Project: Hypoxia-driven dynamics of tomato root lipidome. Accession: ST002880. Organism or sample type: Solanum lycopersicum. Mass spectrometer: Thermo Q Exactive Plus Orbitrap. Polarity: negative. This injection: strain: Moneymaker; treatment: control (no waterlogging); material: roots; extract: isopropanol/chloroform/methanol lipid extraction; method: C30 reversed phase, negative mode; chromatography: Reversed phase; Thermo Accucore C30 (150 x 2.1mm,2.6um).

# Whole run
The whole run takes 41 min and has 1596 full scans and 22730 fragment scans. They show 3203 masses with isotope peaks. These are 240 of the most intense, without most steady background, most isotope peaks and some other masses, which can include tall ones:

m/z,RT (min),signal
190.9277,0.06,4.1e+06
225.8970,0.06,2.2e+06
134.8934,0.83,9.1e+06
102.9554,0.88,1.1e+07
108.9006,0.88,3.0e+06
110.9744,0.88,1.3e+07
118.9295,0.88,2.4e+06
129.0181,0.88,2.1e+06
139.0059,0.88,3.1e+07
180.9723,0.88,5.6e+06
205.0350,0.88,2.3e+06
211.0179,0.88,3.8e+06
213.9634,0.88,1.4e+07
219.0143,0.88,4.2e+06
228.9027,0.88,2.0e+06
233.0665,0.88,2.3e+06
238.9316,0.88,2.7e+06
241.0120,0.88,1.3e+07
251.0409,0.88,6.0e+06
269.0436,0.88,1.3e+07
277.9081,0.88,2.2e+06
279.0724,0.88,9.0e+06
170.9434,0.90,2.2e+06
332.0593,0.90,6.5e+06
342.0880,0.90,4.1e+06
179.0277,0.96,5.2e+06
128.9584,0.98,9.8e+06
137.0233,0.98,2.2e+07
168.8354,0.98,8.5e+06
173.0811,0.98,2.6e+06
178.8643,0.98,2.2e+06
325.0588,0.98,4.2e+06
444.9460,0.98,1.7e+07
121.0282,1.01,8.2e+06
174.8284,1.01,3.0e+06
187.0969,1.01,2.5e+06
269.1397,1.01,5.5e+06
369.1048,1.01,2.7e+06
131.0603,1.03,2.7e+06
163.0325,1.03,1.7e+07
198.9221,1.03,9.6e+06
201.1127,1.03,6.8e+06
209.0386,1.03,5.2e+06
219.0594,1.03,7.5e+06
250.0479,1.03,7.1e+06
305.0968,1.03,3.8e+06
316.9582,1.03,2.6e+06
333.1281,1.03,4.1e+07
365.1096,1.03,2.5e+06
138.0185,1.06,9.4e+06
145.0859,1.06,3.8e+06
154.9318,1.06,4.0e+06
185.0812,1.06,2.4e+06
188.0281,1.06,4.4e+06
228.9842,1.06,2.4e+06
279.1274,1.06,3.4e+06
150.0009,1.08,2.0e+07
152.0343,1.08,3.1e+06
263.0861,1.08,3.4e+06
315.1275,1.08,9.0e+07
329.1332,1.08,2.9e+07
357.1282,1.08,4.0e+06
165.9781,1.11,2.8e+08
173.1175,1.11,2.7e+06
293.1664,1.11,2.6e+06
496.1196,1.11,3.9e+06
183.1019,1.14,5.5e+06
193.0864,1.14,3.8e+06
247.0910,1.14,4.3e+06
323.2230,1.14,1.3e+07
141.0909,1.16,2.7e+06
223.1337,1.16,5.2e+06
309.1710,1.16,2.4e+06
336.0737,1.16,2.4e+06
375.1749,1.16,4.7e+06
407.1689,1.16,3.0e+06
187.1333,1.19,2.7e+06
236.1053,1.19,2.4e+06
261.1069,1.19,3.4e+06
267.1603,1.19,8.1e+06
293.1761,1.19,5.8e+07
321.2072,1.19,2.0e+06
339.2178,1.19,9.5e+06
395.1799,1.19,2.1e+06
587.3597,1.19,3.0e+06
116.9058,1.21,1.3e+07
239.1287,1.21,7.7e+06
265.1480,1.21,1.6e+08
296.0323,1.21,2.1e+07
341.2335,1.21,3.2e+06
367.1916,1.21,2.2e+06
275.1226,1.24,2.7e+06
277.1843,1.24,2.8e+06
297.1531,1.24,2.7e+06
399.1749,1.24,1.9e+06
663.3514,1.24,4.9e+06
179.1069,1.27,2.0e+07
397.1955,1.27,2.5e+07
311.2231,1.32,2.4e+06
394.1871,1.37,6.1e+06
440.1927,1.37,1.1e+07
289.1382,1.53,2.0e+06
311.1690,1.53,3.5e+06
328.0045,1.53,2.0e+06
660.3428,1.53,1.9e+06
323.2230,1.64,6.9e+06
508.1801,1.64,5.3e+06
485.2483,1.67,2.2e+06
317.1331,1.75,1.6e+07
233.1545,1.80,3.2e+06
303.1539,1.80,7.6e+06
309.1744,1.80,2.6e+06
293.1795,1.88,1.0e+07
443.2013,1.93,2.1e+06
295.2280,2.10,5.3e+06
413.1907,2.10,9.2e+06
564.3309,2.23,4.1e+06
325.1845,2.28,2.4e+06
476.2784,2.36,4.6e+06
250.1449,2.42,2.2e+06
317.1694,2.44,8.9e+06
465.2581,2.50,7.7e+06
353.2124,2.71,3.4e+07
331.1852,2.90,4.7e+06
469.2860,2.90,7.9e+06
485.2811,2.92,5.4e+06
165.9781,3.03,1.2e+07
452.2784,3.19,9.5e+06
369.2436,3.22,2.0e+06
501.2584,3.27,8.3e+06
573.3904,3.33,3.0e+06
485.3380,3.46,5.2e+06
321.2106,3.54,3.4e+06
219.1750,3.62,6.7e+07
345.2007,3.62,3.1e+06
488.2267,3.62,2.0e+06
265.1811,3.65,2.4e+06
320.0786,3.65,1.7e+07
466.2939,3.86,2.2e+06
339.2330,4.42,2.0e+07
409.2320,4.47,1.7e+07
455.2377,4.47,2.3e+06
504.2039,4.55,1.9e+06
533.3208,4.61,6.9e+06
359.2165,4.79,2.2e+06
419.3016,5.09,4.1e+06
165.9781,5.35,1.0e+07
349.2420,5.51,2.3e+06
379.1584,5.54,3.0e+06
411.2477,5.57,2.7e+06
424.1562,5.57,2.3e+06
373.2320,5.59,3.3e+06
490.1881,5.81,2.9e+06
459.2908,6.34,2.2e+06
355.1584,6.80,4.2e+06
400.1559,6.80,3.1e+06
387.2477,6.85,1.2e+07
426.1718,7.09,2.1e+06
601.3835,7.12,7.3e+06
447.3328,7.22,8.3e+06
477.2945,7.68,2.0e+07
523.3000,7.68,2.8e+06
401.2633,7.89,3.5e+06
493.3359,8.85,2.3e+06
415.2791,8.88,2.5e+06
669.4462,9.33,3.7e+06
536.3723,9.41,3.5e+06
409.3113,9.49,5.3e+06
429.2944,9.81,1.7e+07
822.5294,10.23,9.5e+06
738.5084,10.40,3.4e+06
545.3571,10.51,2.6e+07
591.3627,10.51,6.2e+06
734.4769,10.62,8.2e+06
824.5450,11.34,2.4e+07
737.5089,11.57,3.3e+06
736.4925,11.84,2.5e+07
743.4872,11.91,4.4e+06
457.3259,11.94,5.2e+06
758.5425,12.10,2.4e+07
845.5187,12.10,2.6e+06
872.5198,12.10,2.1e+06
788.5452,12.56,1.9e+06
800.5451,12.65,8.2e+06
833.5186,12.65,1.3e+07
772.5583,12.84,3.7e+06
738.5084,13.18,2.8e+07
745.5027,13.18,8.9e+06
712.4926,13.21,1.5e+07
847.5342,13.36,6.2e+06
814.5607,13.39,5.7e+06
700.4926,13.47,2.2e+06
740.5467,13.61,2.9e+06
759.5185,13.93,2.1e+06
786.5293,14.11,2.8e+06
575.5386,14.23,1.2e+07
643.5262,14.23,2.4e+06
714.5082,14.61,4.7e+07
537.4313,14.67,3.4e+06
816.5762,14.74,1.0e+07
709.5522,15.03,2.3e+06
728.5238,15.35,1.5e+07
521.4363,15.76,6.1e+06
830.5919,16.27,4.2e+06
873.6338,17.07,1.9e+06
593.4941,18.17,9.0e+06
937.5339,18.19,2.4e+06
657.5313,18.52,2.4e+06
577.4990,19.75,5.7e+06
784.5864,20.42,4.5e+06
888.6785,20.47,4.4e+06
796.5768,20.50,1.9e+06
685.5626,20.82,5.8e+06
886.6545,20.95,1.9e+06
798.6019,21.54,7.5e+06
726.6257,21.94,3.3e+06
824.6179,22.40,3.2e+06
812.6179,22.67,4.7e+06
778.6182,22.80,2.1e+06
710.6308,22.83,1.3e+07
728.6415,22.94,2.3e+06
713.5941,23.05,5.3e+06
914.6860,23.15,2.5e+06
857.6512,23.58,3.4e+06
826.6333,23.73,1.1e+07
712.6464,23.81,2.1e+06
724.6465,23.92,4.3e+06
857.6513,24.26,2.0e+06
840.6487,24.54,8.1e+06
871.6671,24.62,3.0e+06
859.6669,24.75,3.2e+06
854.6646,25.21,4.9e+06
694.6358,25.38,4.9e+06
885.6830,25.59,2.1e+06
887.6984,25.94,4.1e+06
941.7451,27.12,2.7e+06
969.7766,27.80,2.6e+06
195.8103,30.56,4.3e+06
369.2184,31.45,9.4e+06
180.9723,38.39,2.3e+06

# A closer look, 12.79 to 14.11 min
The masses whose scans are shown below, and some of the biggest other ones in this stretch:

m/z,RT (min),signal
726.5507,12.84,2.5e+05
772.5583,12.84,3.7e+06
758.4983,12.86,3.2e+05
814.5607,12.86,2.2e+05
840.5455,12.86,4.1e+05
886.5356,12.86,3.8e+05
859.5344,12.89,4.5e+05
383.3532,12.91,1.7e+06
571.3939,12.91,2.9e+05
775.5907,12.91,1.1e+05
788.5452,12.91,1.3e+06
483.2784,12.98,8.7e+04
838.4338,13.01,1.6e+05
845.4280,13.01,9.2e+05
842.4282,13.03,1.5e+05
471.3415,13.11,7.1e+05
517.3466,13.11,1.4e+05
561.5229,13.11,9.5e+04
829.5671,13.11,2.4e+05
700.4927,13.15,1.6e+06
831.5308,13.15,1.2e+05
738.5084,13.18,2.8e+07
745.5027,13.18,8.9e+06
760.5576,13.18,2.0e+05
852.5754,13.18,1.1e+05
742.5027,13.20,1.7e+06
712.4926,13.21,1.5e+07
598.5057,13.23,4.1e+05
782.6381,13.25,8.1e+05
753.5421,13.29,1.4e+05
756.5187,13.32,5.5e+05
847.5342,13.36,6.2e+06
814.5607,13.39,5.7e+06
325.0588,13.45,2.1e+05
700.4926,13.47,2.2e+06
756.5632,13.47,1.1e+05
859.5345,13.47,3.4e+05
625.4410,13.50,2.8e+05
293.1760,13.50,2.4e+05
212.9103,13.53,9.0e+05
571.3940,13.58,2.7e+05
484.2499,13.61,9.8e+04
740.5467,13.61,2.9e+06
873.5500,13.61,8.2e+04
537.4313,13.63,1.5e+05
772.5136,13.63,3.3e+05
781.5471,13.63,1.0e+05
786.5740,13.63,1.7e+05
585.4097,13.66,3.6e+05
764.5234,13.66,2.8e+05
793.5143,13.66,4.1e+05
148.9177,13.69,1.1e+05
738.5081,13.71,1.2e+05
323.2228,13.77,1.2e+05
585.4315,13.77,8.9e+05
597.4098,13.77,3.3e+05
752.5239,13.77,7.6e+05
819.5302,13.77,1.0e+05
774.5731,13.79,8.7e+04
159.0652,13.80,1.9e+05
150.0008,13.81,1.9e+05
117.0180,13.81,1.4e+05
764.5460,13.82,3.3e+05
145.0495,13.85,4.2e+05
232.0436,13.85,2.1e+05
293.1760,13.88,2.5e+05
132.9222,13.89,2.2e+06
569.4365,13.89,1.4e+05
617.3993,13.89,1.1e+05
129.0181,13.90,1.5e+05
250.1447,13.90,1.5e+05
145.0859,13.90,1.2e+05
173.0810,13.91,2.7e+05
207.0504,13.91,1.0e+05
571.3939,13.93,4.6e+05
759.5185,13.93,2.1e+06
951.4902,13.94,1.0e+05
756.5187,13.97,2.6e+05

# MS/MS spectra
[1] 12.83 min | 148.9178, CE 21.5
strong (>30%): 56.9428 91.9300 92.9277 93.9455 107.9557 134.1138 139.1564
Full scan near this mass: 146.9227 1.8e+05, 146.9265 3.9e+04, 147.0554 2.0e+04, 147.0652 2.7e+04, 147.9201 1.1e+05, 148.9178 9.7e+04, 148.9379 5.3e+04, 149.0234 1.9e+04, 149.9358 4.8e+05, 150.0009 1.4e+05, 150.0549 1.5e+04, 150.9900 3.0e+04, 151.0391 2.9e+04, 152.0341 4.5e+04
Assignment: Likely inorganic or metal-containing ion. Estimated probability 0.65.

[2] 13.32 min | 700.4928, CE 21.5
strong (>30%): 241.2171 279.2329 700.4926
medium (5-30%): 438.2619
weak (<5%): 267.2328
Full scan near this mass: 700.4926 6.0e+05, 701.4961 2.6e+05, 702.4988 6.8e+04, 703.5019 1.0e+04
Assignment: phosphatidylethanolamine; PE 15:0_18:2; C38H72NO8P; [M-H]-.
Peaks:
700.4926 C38H71NO8P- (precursor)
438.2619 C20H41NO7P-
279.2329 C18H31O2-
241.2171 C15H29O2-

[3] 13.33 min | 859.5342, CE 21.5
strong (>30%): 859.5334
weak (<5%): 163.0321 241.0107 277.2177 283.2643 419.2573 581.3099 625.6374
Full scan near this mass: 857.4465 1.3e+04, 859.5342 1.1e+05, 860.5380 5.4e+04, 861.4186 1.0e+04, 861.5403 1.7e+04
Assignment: [M-H]- of PI 18:0_18:3, C45H81O13P (rule-based lipid annotation). Double-bond positions are not determined.
Peaks:
859.5334 C45H80O13P- (precursor)
581.3099 C27H50O11P-
419.2573 C21H40O6P-
283.2643 C18H35O2-
277.2177 C18H29O2-

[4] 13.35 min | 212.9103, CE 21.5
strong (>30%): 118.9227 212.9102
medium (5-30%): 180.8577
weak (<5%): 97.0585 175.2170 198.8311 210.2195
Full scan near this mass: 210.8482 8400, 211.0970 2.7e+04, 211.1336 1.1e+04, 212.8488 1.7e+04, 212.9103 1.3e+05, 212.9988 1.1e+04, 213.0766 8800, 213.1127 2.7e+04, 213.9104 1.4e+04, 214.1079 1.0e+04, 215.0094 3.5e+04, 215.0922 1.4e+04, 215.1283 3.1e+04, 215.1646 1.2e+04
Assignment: Likely inorganic or metal-containing ion. Estimated probability 0.65.

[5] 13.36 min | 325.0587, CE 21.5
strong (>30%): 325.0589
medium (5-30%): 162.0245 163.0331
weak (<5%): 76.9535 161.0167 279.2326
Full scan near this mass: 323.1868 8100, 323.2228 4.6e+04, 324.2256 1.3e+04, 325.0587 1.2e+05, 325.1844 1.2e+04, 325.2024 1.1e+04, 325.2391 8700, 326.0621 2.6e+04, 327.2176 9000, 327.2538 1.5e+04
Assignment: Tentative composition C16H13N4S2-. A better scan would help confirm this.

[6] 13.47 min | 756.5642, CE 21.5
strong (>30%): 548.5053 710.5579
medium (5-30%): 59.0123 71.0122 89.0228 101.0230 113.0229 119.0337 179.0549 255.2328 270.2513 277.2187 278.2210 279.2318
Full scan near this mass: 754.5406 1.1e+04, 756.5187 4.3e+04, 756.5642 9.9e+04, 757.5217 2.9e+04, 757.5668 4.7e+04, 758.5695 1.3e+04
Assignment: The ion is C42H78NO10-.

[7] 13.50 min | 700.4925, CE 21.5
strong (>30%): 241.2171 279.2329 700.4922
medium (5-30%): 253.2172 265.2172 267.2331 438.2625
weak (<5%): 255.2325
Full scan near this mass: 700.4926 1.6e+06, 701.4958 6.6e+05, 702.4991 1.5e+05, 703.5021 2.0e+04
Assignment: phosphatidylethanolamine; PE 15:0_18:2; C38H72NO8P; [M-H]-. Chain lengths come from the fragments; sn-positions and double-bond positions are open.
Peaks:
700.4922 C38H71NO8P- (precursor)
438.2625 C20H41NO7P-
279.2329 C18H31O2-
267.2331 C17H31O2-
265.2172 C17H29O2-
253.2172 C16H29O2-
241.2171 C15H29O2-

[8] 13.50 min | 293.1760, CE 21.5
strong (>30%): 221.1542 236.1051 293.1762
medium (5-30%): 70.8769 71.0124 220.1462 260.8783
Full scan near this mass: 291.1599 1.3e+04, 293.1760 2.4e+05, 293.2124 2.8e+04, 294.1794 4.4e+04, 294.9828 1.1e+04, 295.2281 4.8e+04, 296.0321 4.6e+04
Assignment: C17H25O4-; most likely C17H26O4 as [M-H]-. No structure assigned. Estimated probability 0.99.
Peaks:
293.1762 C17H25O4- (precursor)
236.1051 C13H16O4-•
221.1542 C14H21O2-
Candidates for C17H26O4 [M-H]-, with the chance of each:
CC(C)(C)C1=CC(O)(CCC(=O)O)C=C(C(C)(C)C)C1=O (0.37)
CCOC(=O)C1=CC(O)(C(C)(C)C)C(=O)C(C(C)(C)C)=C1 (0.04)
(3,5-ditert-butyl-4-hydroxyphenyl) 3-hydroxypropanoate, CC(C)(C)c1cc(OC(=O)CCO)cc(C(C)(C)C)c1O (0.04)
not listed (0.55)

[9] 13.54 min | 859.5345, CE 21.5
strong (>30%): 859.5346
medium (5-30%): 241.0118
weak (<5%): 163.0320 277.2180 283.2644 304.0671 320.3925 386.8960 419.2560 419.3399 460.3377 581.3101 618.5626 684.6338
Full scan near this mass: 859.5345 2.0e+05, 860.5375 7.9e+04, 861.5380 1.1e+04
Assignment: PI 18:0_18:3, C45H81O13P, [M-H]-; phosphatidylinositol by its class-specific fragments.
Peaks:
859.5346 C45H80O13P- (precursor)
581.3101 C27H50O11P-
419.2560 C21H40O6P-
283.2644 C18H35O2-
277.2180 C18H29O2-
241.0118 C6H10O8P-

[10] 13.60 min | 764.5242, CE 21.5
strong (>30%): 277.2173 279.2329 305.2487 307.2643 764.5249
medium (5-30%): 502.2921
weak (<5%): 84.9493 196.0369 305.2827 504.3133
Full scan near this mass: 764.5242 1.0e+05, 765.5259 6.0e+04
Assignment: PE 38:5, C43H76NO8P, [M-H]-; phosphatidylethanolamine by its class-specific fragments. Only the total of carbons and double bonds is known.
Peaks:
764.5249 C43H75NO8P- (precursor)
307.2643 C20H35O2-
305.2487 C20H33O2-
279.2329 C18H31O2-
277.2173 C18H29O2-

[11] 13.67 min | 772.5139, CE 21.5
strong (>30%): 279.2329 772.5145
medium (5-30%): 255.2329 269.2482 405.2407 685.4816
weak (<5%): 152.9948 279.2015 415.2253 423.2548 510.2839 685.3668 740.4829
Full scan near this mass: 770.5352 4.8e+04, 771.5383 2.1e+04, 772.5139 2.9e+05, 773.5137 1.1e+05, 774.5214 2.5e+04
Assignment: phosphatidylserine; PS 17:0_18:2; C41H76NO10P; [M-H]-.
Peaks:
772.5145 C41H75NO10P- (precursor)
685.4816 C38H70O8P-
415.2253 C21H36O6P-
405.2407 C20H38O6P-
279.2329 C18H31O2-
269.2482 C17H33O2-
255.2329 C16H31O2-

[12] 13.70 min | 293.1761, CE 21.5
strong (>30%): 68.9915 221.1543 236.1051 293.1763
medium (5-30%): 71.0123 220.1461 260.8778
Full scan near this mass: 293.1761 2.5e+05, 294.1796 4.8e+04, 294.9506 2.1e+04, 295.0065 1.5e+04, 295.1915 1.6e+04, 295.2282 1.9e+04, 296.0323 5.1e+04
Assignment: C17H25O4-; most likely C17H26O4 as [M-H]-. No structure assigned. Estimated probability 0.97.
Peaks:
293.1763 C17H25O4- (precursor)
236.1051 C13H16O4-•
221.1543 C14H21O2-
Candidates for C17H26O4 [M-H]-, with the chance of each:
CC(C)(C)C1=CC(O)(CCC(=O)O)C=C(C(C)(C)C)C1=O (0.36)
CCOC(=O)C1=CC(O)(C(C)(C)C)C(=O)C(C(C)(C)C)=C1 (0.04)
(3,5-ditert-butyl-4-hydroxyphenyl) 3-hydroxypropanoate, CC(C)(C)c1cc(OC(=O)CCO)cc(C(C)(C)C)c1O (0.04)
not listed (0.56)

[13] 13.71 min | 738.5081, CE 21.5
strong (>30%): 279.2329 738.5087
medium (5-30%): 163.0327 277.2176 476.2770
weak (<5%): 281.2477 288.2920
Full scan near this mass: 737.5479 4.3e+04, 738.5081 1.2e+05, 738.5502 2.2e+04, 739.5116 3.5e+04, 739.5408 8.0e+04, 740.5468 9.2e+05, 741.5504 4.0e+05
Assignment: C41H73NO8P-; most likely C41H74NO8P as [M-H]-. No structure assigned. Estimated probability 0.96. Likely class: Glycerophospholipids.
Peaks:
738.5087 C41H73NO8P- (precursor)
476.2770 C23H43NO7P-
279.2329 C18H31O2-
277.2176 C18H29O2-

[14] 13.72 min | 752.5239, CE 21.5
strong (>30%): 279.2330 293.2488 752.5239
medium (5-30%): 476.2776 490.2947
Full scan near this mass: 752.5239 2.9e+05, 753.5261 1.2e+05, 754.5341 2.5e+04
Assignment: Level 3: PE 18:2_19:2 | C42H76NO8P | [M-H]-.
Peaks:
752.5239 C42H75NO8P- (precursor)
490.2947 C24H45NO7P-
476.2776 C23H43NO7P-
293.2488 C19H33O2-
279.2330 C18H31O2-

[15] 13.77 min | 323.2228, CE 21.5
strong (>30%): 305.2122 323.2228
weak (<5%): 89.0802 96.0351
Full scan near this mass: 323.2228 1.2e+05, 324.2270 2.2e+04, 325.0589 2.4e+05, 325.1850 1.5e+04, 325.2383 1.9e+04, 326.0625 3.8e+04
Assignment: The ion is C19H31O4-. Estimated probability 0.98.
Peaks:
323.2228 C19H31O4- (precursor)
305.2122 C19H29O3-

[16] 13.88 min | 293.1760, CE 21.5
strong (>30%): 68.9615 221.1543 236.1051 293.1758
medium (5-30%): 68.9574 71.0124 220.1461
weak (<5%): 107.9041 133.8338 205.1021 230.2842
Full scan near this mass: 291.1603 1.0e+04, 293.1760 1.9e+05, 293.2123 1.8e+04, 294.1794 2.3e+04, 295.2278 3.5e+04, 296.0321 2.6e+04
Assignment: C17H25O4-; most likely C17H26O4 as [M-H]-. No structure assigned. Estimated probability 0.97.
Peaks:
293.1758 C17H25O4- (precursor)
236.1051 C13H16O4-•
221.1543 C14H21O2-
220.1461 C14H20O2-•

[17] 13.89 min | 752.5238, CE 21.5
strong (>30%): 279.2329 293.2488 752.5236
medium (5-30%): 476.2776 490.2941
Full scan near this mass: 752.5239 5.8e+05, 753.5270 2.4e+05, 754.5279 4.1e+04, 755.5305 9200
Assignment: Level 3: PE 18:2_19:2 | C42H76NO8P | [M-H]-.
Peaks:
752.5236 C42H75NO8P- (precursor)
490.2941 C24H45NO7P-
476.2776 C23H43NO7P-
293.2488 C19H33O2-
279.2329 C18H31O2-

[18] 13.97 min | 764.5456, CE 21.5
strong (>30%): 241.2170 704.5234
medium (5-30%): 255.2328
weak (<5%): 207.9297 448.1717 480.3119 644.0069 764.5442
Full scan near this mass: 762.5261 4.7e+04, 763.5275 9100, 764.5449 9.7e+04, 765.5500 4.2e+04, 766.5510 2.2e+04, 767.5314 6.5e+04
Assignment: Fragments are those of a phosphatidylcholine. Mass fits PC 15:0_16:0, C39H78NO8P, as [M+HCOO]-.
Peaks:
764.5442 C40H79NO10P- (precursor)
704.5234 C38H75NO8P-
255.2328 C16H31O2-
241.2170 C15H29O2-

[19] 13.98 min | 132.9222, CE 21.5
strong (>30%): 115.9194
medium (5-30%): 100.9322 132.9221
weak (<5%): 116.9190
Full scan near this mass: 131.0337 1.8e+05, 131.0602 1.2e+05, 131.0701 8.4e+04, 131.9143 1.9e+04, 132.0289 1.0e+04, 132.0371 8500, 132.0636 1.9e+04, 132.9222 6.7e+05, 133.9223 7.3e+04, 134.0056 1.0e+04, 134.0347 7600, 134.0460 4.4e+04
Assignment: Likely inorganic or metal-containing ion. A better scan would help confirm this. Estimated probability 0.75.

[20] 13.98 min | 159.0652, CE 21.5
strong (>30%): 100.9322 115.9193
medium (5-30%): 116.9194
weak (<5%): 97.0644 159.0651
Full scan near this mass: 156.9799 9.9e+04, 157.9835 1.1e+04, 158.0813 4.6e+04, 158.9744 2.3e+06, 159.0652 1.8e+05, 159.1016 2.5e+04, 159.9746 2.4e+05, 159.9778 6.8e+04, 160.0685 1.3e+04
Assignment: Likely inorganic or metal-containing ion. Estimated probability 0.80. The spectrum may be mixed.

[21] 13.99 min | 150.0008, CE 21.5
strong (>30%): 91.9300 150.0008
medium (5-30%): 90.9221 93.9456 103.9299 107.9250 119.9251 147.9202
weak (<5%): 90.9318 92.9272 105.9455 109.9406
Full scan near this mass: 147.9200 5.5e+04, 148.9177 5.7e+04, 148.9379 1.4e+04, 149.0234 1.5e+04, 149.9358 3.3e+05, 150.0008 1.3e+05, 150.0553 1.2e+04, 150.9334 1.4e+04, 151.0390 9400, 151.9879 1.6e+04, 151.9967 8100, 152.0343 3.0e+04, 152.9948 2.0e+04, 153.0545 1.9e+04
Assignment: Likely inorganic or metal-containing ion. Estimated probability 0.80. The spectrum may be mixed.

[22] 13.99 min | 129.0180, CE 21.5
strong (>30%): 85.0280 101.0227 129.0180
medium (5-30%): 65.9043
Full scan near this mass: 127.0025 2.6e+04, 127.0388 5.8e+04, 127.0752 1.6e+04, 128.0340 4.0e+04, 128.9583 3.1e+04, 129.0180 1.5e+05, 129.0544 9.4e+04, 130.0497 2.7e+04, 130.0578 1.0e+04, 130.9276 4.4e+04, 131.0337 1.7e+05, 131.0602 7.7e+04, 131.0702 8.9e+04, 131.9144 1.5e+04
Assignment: Likely inorganic or metal-containing ion. A better scan would help confirm this. Estimated probability 0.78.

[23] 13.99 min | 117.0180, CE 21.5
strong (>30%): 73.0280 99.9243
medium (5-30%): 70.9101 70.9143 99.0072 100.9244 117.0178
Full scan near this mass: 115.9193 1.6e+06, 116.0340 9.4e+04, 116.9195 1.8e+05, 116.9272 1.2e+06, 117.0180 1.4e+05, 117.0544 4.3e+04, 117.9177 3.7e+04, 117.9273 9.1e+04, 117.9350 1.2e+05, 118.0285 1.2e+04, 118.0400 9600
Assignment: Likely inorganic or metal-containing ion. Estimated probability 0.80. The spectrum may be mixed.

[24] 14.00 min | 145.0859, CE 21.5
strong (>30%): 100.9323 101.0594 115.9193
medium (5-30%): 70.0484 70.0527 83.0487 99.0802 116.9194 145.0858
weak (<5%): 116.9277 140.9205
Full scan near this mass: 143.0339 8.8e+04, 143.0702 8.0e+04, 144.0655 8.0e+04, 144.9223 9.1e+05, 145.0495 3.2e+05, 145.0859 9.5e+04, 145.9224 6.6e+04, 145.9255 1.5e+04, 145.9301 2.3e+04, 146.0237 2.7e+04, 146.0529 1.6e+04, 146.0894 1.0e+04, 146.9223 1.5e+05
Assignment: No formula scored well. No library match. The spectrum may be mixed.

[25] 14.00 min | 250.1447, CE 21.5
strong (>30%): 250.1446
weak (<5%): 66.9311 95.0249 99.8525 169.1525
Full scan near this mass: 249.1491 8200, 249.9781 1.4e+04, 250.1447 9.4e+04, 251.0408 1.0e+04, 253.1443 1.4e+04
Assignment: Likely inorganic or metal-containing ion. A better scan would help confirm this. Estimated probability 0.78.

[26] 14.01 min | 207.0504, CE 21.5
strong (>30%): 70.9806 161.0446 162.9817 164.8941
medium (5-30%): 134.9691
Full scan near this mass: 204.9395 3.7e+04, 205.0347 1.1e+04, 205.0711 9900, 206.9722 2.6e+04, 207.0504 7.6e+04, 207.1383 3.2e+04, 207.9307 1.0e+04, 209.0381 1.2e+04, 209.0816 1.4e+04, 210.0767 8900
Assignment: Likely inorganic or metal-containing ion. A better scan would help confirm this. Estimated probability 0.78.

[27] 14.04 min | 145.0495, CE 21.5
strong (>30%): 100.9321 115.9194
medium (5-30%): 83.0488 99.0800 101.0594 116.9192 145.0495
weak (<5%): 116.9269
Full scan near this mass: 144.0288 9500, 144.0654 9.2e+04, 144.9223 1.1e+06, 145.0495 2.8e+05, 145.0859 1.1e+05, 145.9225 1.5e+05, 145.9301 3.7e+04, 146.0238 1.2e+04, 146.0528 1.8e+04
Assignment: Likely inorganic or metal-containing ion. A better scan would help confirm this. Estimated probability 0.78. The spectrum may be mixed.

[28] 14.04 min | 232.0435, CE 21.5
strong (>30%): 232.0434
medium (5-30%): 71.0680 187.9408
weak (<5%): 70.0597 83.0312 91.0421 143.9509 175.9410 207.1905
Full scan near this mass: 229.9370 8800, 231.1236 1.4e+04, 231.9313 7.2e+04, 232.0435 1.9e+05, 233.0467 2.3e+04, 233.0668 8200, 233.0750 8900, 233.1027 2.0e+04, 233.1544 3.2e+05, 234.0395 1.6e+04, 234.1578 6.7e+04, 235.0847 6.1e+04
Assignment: Likely inorganic or metal-containing ion. Estimated probability 0.80.

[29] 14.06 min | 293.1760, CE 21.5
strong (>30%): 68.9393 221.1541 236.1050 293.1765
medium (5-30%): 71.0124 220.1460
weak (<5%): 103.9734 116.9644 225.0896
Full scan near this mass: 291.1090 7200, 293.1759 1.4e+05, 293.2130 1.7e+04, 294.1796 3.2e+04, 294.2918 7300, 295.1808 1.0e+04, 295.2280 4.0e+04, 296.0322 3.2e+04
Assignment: C17H25O4-; most likely C17H26O4 as [M-H]-. No structure assigned. Estimated probability 0.94.
Peaks:
293.1765 C17H25O4- (precursor)
236.1050 C13H16O4-•
221.1541 C14H21O2-
Candidates for C17H26O4 [M-H]-, with the chance of each:
CC(C)(C)C1=CC(O)(CCC(=O)O)C=C(C(C)(C)C)C1=O (0.35)
CCOC(=O)C1=CC(O)(C(C)(C)C)C(=O)C(C(C)(C)C)=C1 (0.04)
(3,5-ditert-butyl-4-hydroxyphenyl) 3-hydroxypropanoate, CC(C)(C)c1cc(OC(=O)CCO)cc(C(C)(C)C)c1O (0.04)
not listed (0.57)

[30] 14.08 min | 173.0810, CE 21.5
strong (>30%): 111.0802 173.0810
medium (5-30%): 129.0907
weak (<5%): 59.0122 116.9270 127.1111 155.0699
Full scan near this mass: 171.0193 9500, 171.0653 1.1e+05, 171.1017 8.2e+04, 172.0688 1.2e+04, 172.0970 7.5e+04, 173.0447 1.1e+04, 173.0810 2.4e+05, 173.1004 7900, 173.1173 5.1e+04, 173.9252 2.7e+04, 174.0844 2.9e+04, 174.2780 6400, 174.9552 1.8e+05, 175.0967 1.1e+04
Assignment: Likely inorganic or metal-containing ion. A better scan would help confirm this. Estimated probability 0.78.

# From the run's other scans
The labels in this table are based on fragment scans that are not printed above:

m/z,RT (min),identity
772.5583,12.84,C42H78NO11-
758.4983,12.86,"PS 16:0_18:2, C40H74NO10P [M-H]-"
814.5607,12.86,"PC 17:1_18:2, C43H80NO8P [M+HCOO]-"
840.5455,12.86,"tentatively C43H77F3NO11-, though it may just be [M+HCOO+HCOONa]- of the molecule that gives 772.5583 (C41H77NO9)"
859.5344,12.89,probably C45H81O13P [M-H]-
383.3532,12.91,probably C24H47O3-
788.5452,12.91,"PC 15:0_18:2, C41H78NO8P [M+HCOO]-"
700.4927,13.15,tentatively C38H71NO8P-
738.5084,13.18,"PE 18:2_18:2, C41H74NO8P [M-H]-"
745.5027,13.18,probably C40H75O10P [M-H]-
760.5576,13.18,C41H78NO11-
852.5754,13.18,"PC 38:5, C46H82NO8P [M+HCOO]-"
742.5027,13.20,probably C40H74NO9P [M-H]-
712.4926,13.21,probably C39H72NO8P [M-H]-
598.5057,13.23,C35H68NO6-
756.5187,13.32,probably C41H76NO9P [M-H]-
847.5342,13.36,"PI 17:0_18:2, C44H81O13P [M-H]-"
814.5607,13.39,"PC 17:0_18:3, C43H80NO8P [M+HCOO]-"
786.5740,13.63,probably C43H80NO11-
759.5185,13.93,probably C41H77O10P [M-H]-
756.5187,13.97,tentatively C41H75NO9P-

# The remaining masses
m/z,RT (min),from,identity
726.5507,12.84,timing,probably [M-H]- of the molecule that gives 772.5583 (C41H77NO9)
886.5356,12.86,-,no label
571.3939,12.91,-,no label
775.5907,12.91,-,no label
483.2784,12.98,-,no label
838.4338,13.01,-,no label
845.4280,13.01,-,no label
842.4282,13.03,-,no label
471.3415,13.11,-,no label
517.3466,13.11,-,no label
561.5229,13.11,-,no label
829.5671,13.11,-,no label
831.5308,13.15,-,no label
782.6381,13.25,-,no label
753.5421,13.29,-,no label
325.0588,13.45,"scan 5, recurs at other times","tentatively C16H13N4S2- (perhaps background, or a peak's tail)"
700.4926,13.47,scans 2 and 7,"PE 15:0_18:2, C38H72NO8P [M-H]-"
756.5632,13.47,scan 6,probably C42H78NO10-
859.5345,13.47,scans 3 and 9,"PI 18:0_18:3, C45H81O13P [M-H]-"
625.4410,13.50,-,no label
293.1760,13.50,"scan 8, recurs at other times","probably C17H26O4 [M-H]- (perhaps background, or a peak's tail)"
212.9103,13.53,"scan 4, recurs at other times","probably an inorganic or metal-containing ion (perhaps background, or a peak's tail)"
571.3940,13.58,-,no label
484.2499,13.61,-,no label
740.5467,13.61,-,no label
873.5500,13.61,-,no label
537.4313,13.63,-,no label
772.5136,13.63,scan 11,"PS 17:0_18:2, C41H76NO10P [M-H]-"
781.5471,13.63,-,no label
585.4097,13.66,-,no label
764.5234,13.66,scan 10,"PE 38:5, C43H76NO8P [M-H]-"
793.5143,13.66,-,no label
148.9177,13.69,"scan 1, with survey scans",probably an isotope peak of 146.9206
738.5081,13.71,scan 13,probably C41H74NO8P [M-H]-
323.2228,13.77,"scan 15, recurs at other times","C19H31O4- (perhaps background, or a peak's tail)"
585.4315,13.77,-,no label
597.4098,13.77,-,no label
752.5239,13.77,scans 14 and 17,"PE 18:2_19:2, C42H76NO8P [M-H]-"
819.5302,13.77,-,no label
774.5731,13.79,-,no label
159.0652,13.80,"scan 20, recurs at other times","probably an inorganic or metal-containing ion (perhaps background, or a peak's tail)"
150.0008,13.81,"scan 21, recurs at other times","probably an inorganic or metal-containing ion (perhaps background, or a peak's tail)"
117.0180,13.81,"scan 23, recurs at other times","probably an inorganic or metal-containing ion (perhaps background, or a peak's tail)"
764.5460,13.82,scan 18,"PC 15:0_16:0, C39H78NO8P [M+HCOO]-"
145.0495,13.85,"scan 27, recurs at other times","probably an inorganic or metal-containing ion (perhaps background, or a peak's tail)"
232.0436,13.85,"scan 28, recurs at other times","probably an inorganic or metal-containing ion (perhaps background, or a peak's tail)"
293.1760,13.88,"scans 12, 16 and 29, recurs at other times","probably C17H26O4 [M-H]- (perhaps background, or a peak's tail)"
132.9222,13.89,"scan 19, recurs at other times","probably an inorganic or metal-containing ion (perhaps background, or a peak's tail)"
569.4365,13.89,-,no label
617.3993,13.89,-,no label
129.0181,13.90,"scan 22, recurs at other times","probably an inorganic or metal-containing ion (perhaps background, or a peak's tail)"
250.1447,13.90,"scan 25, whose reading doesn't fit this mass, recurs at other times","no label (perhaps background, or a peak's tail)"
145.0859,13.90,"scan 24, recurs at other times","no label (perhaps background, or a peak's tail)"
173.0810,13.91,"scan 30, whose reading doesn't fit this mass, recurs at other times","no label (perhaps background, or a peak's tail)"
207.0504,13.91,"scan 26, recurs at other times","probably an inorganic or metal-containing ion (perhaps background, or a peak's tail)"
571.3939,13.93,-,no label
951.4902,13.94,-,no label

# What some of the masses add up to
- At 12.84 min, 2 masses probably come from one molecule, C41H77NO9: 772.5583 [M+HCOO]- and 726.5507 [M-H]-.